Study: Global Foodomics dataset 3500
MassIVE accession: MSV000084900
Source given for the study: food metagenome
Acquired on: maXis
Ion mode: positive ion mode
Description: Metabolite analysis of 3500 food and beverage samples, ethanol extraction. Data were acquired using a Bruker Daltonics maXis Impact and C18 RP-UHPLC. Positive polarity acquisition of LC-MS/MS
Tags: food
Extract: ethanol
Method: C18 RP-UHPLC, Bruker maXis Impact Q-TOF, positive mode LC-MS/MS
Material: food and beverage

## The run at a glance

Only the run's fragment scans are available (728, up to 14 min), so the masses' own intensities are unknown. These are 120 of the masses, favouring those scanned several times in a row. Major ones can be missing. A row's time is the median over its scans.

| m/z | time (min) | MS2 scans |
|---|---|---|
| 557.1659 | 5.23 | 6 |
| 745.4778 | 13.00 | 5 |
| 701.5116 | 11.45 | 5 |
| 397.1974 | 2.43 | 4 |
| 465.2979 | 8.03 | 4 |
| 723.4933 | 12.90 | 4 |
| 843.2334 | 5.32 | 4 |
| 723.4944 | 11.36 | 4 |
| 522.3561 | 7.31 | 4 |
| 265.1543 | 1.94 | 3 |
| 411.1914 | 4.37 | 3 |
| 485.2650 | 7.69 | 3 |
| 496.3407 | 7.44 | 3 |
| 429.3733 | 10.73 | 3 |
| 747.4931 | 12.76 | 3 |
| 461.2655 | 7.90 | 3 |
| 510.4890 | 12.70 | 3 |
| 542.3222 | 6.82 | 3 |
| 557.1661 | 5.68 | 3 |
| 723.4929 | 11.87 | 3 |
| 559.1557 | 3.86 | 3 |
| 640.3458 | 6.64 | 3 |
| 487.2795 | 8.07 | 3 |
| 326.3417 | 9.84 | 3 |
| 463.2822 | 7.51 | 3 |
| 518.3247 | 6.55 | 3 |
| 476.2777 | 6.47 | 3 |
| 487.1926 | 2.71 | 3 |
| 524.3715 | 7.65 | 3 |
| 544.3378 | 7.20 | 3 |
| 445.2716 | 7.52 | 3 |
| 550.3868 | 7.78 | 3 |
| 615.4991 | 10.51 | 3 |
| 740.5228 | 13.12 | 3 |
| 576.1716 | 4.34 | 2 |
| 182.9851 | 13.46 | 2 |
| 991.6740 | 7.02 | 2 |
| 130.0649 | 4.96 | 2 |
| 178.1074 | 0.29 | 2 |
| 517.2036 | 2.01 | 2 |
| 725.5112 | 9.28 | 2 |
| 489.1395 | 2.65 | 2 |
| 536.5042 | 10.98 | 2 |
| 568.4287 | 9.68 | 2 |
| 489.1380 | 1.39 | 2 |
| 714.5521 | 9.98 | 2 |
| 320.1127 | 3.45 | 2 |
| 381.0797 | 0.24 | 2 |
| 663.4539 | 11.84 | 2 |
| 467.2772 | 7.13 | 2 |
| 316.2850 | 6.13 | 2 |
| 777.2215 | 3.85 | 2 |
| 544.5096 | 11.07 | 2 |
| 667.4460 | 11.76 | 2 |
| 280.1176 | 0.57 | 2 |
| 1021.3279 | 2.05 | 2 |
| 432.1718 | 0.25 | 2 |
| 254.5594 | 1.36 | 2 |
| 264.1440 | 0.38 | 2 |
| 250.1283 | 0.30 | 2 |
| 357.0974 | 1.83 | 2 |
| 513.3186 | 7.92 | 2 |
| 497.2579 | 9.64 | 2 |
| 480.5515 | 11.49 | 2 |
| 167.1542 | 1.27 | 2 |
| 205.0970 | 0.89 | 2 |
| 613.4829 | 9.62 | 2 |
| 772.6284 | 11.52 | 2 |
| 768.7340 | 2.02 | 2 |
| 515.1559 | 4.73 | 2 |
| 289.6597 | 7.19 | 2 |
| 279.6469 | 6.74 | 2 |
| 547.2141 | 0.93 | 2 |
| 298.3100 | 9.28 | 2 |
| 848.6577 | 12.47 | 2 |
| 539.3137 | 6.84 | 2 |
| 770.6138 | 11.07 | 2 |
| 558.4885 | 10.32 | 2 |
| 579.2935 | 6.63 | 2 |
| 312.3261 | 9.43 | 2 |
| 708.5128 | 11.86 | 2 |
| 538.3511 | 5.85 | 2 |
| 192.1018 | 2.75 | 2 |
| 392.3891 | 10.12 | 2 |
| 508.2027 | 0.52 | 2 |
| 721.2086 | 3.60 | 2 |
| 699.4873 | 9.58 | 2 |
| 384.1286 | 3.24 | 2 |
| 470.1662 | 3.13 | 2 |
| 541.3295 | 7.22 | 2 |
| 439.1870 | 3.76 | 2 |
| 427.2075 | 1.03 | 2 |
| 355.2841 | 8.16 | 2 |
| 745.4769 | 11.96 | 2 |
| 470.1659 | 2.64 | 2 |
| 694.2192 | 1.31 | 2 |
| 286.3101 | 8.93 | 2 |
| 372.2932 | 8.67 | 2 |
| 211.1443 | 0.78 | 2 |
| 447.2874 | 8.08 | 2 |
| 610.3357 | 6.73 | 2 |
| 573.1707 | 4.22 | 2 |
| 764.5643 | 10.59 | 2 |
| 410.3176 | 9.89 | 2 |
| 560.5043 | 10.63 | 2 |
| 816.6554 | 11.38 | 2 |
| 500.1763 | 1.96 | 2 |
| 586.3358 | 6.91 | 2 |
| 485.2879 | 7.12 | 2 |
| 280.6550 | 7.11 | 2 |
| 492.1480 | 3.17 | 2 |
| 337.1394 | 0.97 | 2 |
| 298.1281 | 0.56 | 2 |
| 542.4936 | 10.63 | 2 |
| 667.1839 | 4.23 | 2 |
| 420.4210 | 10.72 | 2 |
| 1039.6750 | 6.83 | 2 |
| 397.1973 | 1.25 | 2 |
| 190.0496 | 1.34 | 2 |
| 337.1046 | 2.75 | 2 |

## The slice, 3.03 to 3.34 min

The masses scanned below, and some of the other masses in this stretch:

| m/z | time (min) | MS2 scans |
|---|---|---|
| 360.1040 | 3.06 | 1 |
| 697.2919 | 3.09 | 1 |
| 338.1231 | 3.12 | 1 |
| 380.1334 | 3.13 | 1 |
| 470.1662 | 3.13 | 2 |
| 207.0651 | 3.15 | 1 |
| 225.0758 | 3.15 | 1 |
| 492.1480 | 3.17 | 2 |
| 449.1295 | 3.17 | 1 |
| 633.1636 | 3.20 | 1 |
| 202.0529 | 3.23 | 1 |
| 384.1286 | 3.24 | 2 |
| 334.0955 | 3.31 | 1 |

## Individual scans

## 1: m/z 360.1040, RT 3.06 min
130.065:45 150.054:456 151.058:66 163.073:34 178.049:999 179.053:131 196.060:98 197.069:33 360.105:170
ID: Composition C16H19NNaO7+; not identified further. This ion alone may not settle the call.

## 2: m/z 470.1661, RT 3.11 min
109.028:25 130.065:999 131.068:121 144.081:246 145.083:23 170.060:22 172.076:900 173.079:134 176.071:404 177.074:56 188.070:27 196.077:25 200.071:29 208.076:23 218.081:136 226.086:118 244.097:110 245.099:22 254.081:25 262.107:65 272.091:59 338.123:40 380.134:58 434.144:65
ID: C21H28NO11+; most likely C21H27NO11 as [M+H]+. No structure assigned.
Assigned peaks:
  434.144 C21H24NO9+
  380.134 C18H22NO8+
  272.091 C15H14NO4+
  262.107 C14H16NO4+
  244.097 C14H14NO3+
  226.086 C14H12NO2+
  218.081 C12H12NO3+
  176.071 C10H10NO2+
  172.076 C11H10NO+
  144.081 C10H10N+
  130.065 C9H8N+
Possible structures for C21H27NO11 [M+H]+ (probability):
  0.09 O=C(Cc1cn(C2OC(CO)C(O)C2O)c2ccccc12)OCC1OC(O)C(O)C(O)C1O (in silico)
  0.04 O=C(O)Cc1cn(C2OCC(O)C(O)C2OC2OC(CO)C(O)C(O)C2O)c2ccccc12
  0.03 O=C(Cc1cn(C2OC(CO)C(O)C2O)c2ccccc12)OC1OC(CO)C(O)C(O)C1O (in silico)
  0.84 not listed

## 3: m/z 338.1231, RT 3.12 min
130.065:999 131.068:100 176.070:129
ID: Tentatively 1-DL-(Indole-3-acetyl)-myo-inositol, O=C(Cc1c[nH]c2ccccc12)OC1C(O)C(O)C(O)C(O)C1O or a related isomer (C16H19NO7, [M+H]+).
Assigned peaks:
  176.070 C10H10NO2+
  130.065 C9H8N+
Possible structures for C16H19NO7 [M+H]+ (probability):
  0.18 1-DL-(Indole-3-acetyl)-myo-inositol, O=C(Cc1c[nH]c2ccccc12)OC1C(O)C(O)C(O)C(O)C1O
  0.15 Iaa-glucose, O=C(Cc1c[nH]c2ccccc12)OC1OC(CO)C(O)C(O)C1O
  0.67 not listed

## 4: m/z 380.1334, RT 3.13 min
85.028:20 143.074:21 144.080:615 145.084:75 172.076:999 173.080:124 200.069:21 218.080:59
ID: C18H22NO8+; most likely C18H21NO8 as [M+H]+. No structure assigned.
Assigned peaks:
  218.080 C12H12NO3+
  172.076 C11H10NO+
  144.080 C10H10N+

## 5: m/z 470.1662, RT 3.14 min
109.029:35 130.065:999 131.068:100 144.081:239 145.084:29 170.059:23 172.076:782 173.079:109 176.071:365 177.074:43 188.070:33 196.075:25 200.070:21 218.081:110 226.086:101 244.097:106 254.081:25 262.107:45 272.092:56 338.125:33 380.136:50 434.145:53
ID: C21H28NO11+; most likely C21H27NO11 as [M+H]+. No structure assigned.
Assigned peaks:
  434.145 C21H24NO9+
  380.136 C18H22NO8+
  272.092 C15H14NO4+
  262.107 C14H16NO4+
  244.097 C14H14NO3+
  226.086 C14H12NO2+
  218.081 C12H12NO3+
  176.071 C10H10NO2+
  172.076 C11H10NO+
  144.081 C10H10N+
  130.065 C9H8N+
Possible structures for C21H27NO11 [M+H]+ (probability):
  0.09 O=C(Cc1cn(C2OC(CO)C(O)C2O)c2ccccc12)OCC1OC(O)C(O)C(O)C1O (in silico)
  0.04 O=C(O)Cc1cn(C2OCC(O)C(O)C2OC2OC(CO)C(O)C(O)C2O)c2ccccc12
  0.03 O=C(Cc1cn(C2OC(CO)C(O)C2O)c2ccccc12)OC1OC(CO)C(O)C(O)C1O (in silico)
  0.84 not listed

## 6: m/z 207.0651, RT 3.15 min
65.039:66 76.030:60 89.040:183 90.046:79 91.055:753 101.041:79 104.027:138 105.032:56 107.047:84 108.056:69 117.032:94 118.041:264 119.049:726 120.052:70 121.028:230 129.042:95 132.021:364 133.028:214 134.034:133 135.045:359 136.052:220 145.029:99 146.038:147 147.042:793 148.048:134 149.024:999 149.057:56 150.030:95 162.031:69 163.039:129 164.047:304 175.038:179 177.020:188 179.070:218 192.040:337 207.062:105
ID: [M+H-H2O]+ of C11H12O5; probably Sinapic acid, COc1cc(C=CC(=O)O)cc(OC)c1O or a near isomer.
Assigned peaks:
  179.070 C10H11O3+
  175.038 C10H7O3+
  164.047 C9H8O3+•
  163.039 C9H7O3+
  149.024 C8H5O3+
  145.029 C9H5O2+
  136.052 C8H8O2+•
  135.045 C8H7O2+
  133.028 C8H5O2+
  121.028 C7H5O2+
  119.049 C8H7O+
  118.041 C8H6O+•
  65.039 C5H5+
Possible structures for C11H12O5 [M+H-H2O]+ (probability):
  0.41 Sinapic acid, COc1cc(C=CC(=O)O)cc(OC)c1O
  0.59 not listed

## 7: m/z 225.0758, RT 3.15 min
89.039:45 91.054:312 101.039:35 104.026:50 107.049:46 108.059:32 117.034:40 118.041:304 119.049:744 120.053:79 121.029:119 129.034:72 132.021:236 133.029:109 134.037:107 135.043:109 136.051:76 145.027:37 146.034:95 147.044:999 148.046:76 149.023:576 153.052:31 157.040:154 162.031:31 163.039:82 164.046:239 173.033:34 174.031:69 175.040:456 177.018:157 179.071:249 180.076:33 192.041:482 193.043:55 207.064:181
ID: Comes out with scan 6, and together they fit one molecule, C11H12O5, as [M+H-H2O]+ there and [M+H]+ here. Level 2: Sinapic acid | C11H12O5 | [M+H]+ | COc1cc(C=CC(=O)O)cc(OC)c1O.
Assigned peaks:
  207.064 C11H11O4+
  192.041 C10H8O4+•
  177.018 C9H5O4+
  175.040 C10H7O3+
  164.046 C9H8O3+•
  163.039 C9H7O3+ caffeoyl acylium
  149.023 C8H5O3+
  147.044 C9H7O2+ coumaroyl acylium
  145.027 C9H5O2+
  134.037 C8H6O2+•
  129.034 C9H5O+
  121.029 C7H5O2+
  119.049 C8H7O+
  118.041 C8H6O+•
  117.034 C8H5O+
  107.049 C7H7O+
  101.039 C8H5+
  91.054 C7H7+ benzyl/tropylium
  89.039 C7H5+

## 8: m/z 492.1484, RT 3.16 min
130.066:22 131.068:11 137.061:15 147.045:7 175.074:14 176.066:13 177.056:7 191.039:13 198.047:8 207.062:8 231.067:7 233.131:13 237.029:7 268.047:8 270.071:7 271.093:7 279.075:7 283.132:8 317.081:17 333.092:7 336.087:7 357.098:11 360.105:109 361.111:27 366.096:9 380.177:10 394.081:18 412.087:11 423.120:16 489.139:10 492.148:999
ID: Elutes with scan 2, and together they fit one molecule, C21H27NO11, as [M+H]+ there and [M+Na]+ here. Going by this scan only: Precursor loses C5H8O4 to 360.105. Small ions: 137.061 C8H9O2+.

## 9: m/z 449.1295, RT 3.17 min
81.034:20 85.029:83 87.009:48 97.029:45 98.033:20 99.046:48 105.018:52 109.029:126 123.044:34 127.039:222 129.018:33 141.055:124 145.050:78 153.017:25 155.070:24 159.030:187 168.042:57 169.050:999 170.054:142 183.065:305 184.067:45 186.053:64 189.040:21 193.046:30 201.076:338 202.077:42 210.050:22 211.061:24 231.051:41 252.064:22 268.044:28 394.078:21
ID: Best ion formula, uncertain: C18H25O13+.
Assigned peaks:
  231.051 C9H11O7+
  201.076 C9H13O5+
  183.065 C9H11O4+
  169.050 C8H9O4+
  159.030 C6H7O5+
  145.050 C6H9O4+
  141.055 C7H9O3+
  127.039 C6H7O3+
  109.029 C6H5O2+
  105.018 C3H5O4+
  97.029 C5H5O2+
  87.009 C3H3O3+

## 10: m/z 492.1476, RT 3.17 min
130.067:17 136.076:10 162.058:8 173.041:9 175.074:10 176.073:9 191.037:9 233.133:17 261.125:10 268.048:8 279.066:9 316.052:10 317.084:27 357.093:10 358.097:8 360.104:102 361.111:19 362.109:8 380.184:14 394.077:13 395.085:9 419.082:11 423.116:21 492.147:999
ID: Elutes with scan 2, and together they fit one molecule, C21H27NO11, as [M+H]+ there and [M+Na]+ here. That would make the ion C21H27NNaO11+.
Assigned peaks:
  492.147 C21H27NNaO11+ (precursor)
  423.116 C19H21NO10+•
  419.082 C17H18NNaO10+•
  361.111 C13H22NaO10+
  360.104 C16H19NNaO7+
  357.093 C17H18NaO7+
  317.084 C11H18NaO9+
  261.125 C17H18NaO+
  233.133 C18H17+
  175.074 C9H12NaO2+
  136.076 C8H10NO+
Possible structures for C21H27NO11 [M+Na]+ (probability):
  0.10 O=C(Cc1c[nH]c2ccccc12)OC1C(O)C(O)C(OC2OCC(O)C(O)C2O)C(O)C1O
  0.03 O=C(Cc1c[nH]c2ccccc12)OC1C(O)C(O)C(O)C(O)C1OC1OCC(O)C(O)C1O
  0.87 not listed

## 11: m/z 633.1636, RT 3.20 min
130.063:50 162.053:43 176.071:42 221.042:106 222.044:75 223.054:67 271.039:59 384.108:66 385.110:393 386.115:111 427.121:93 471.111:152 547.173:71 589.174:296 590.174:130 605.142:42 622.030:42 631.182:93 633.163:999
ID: Best ion formula, uncertain: C24H34NaO18+. This ion alone may not settle the call.
Assigned peaks:
  633.163 C24H34NaO18+ (precursor)
  589.174 C23H34NaO16+
  471.111 C18H24NaO13+
  427.121 C17H24NaO11+
  385.110 C15H22NaO10+
  221.042 C9H10NaO5+

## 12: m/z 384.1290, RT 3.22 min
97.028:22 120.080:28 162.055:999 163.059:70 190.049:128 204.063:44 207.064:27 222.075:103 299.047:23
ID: C17H22NO9+; most likely C17H21NO9 as [M+H]+. No structure assigned.
Assigned peaks:
  222.075 C11H12NO4+
  190.049 C10H8NO3+
  162.055 C9H8NO2+

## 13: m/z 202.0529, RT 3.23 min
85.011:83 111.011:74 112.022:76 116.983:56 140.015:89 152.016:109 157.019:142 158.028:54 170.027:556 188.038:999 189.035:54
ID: C8H12NO3S+; most likely C8H11NO3S as [M+H]+. No structure assigned.
Assigned peaks:
  188.038 C7H10NO3S+
  170.027 C7H8NO2S+
  158.028 C6H8NO2S+
  157.019 C6H7NO2S+•
  152.016 C7H6NOS+
  112.022 C5H6NS+
  111.011 C2H7O3S+
  85.011 C4H5S+

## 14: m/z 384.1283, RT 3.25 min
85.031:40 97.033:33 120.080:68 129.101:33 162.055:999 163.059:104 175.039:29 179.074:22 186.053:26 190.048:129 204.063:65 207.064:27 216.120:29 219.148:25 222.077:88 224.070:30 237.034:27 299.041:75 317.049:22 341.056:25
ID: C17H22NO9+; most likely C17H21NO9 as [M+H]+. No structure assigned.
Assigned peaks:
  299.041 C12H11O9+
  222.077 C11H12NO4+
  162.055 C9H8NO2+
  120.080 C8H10N+

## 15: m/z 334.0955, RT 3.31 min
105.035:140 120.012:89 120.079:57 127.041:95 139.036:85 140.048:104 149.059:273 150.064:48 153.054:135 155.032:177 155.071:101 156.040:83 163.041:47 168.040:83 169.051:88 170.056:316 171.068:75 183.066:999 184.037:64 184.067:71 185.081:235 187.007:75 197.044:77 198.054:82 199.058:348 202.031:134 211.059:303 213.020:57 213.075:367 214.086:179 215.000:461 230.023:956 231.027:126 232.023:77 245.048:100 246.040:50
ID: Small ions: 168.040 C6H6N3O3+, 155.071 C8H11O3+.

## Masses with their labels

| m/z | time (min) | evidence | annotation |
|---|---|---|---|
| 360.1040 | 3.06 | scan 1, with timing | probably [M+Na]+ of the molecule that gives 338.1231 (tentatively 1-DL-(Indole-3-acetyl)-myo-inositol or an isomer) |
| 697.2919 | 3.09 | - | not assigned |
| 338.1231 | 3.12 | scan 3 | tentatively 1-DL-(Indole-3-acetyl)-myo-inositol or an isomer, C16H19NO7 [M+H]+ |
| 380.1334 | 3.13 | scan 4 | probably C18H21NO8 [M+H]+ |
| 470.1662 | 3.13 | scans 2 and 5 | probably C21H27NO11 [M+H]+ |
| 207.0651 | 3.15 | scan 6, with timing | probably [M+H-H2O]+ of the molecule that gives 225.0758 (putatively Sinapic acid) |
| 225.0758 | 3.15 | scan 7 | putatively Sinapic acid, C11H12O5 [M+H]+ |
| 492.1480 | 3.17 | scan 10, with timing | probably [M+Na]+ of the molecule that gives 470.1662 (C21H27NO11) |
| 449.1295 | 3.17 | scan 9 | tentatively C18H25O13+ |
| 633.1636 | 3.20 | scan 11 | tentatively C24H34NaO18+ |
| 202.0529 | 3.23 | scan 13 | probably C8H11NO3S [M+H]+ |
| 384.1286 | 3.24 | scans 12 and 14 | probably C17H21NO9 [M+H]+ |
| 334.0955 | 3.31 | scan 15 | not assigned |

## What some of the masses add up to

- At 3.12 min, 2 masses probably come from one molecule, tentatively 1-DL-(Indole-3-acetyl)-myo-inositol or an isomer (C16H19NO7): 338.1231 [M+H]+ and 360.1040 [M+Na]+.
- At 3.13 min, 2 masses probably come from one molecule, C21H27NO11: 470.1662 [M+H]+ and 492.1480 [M+Na]+.
- At 3.15 min, 2 masses probably come from one molecule, putatively Sinapic acid (C11H12O5): 225.0758 [M+H]+ and 207.0651 [M+H-H2O]+.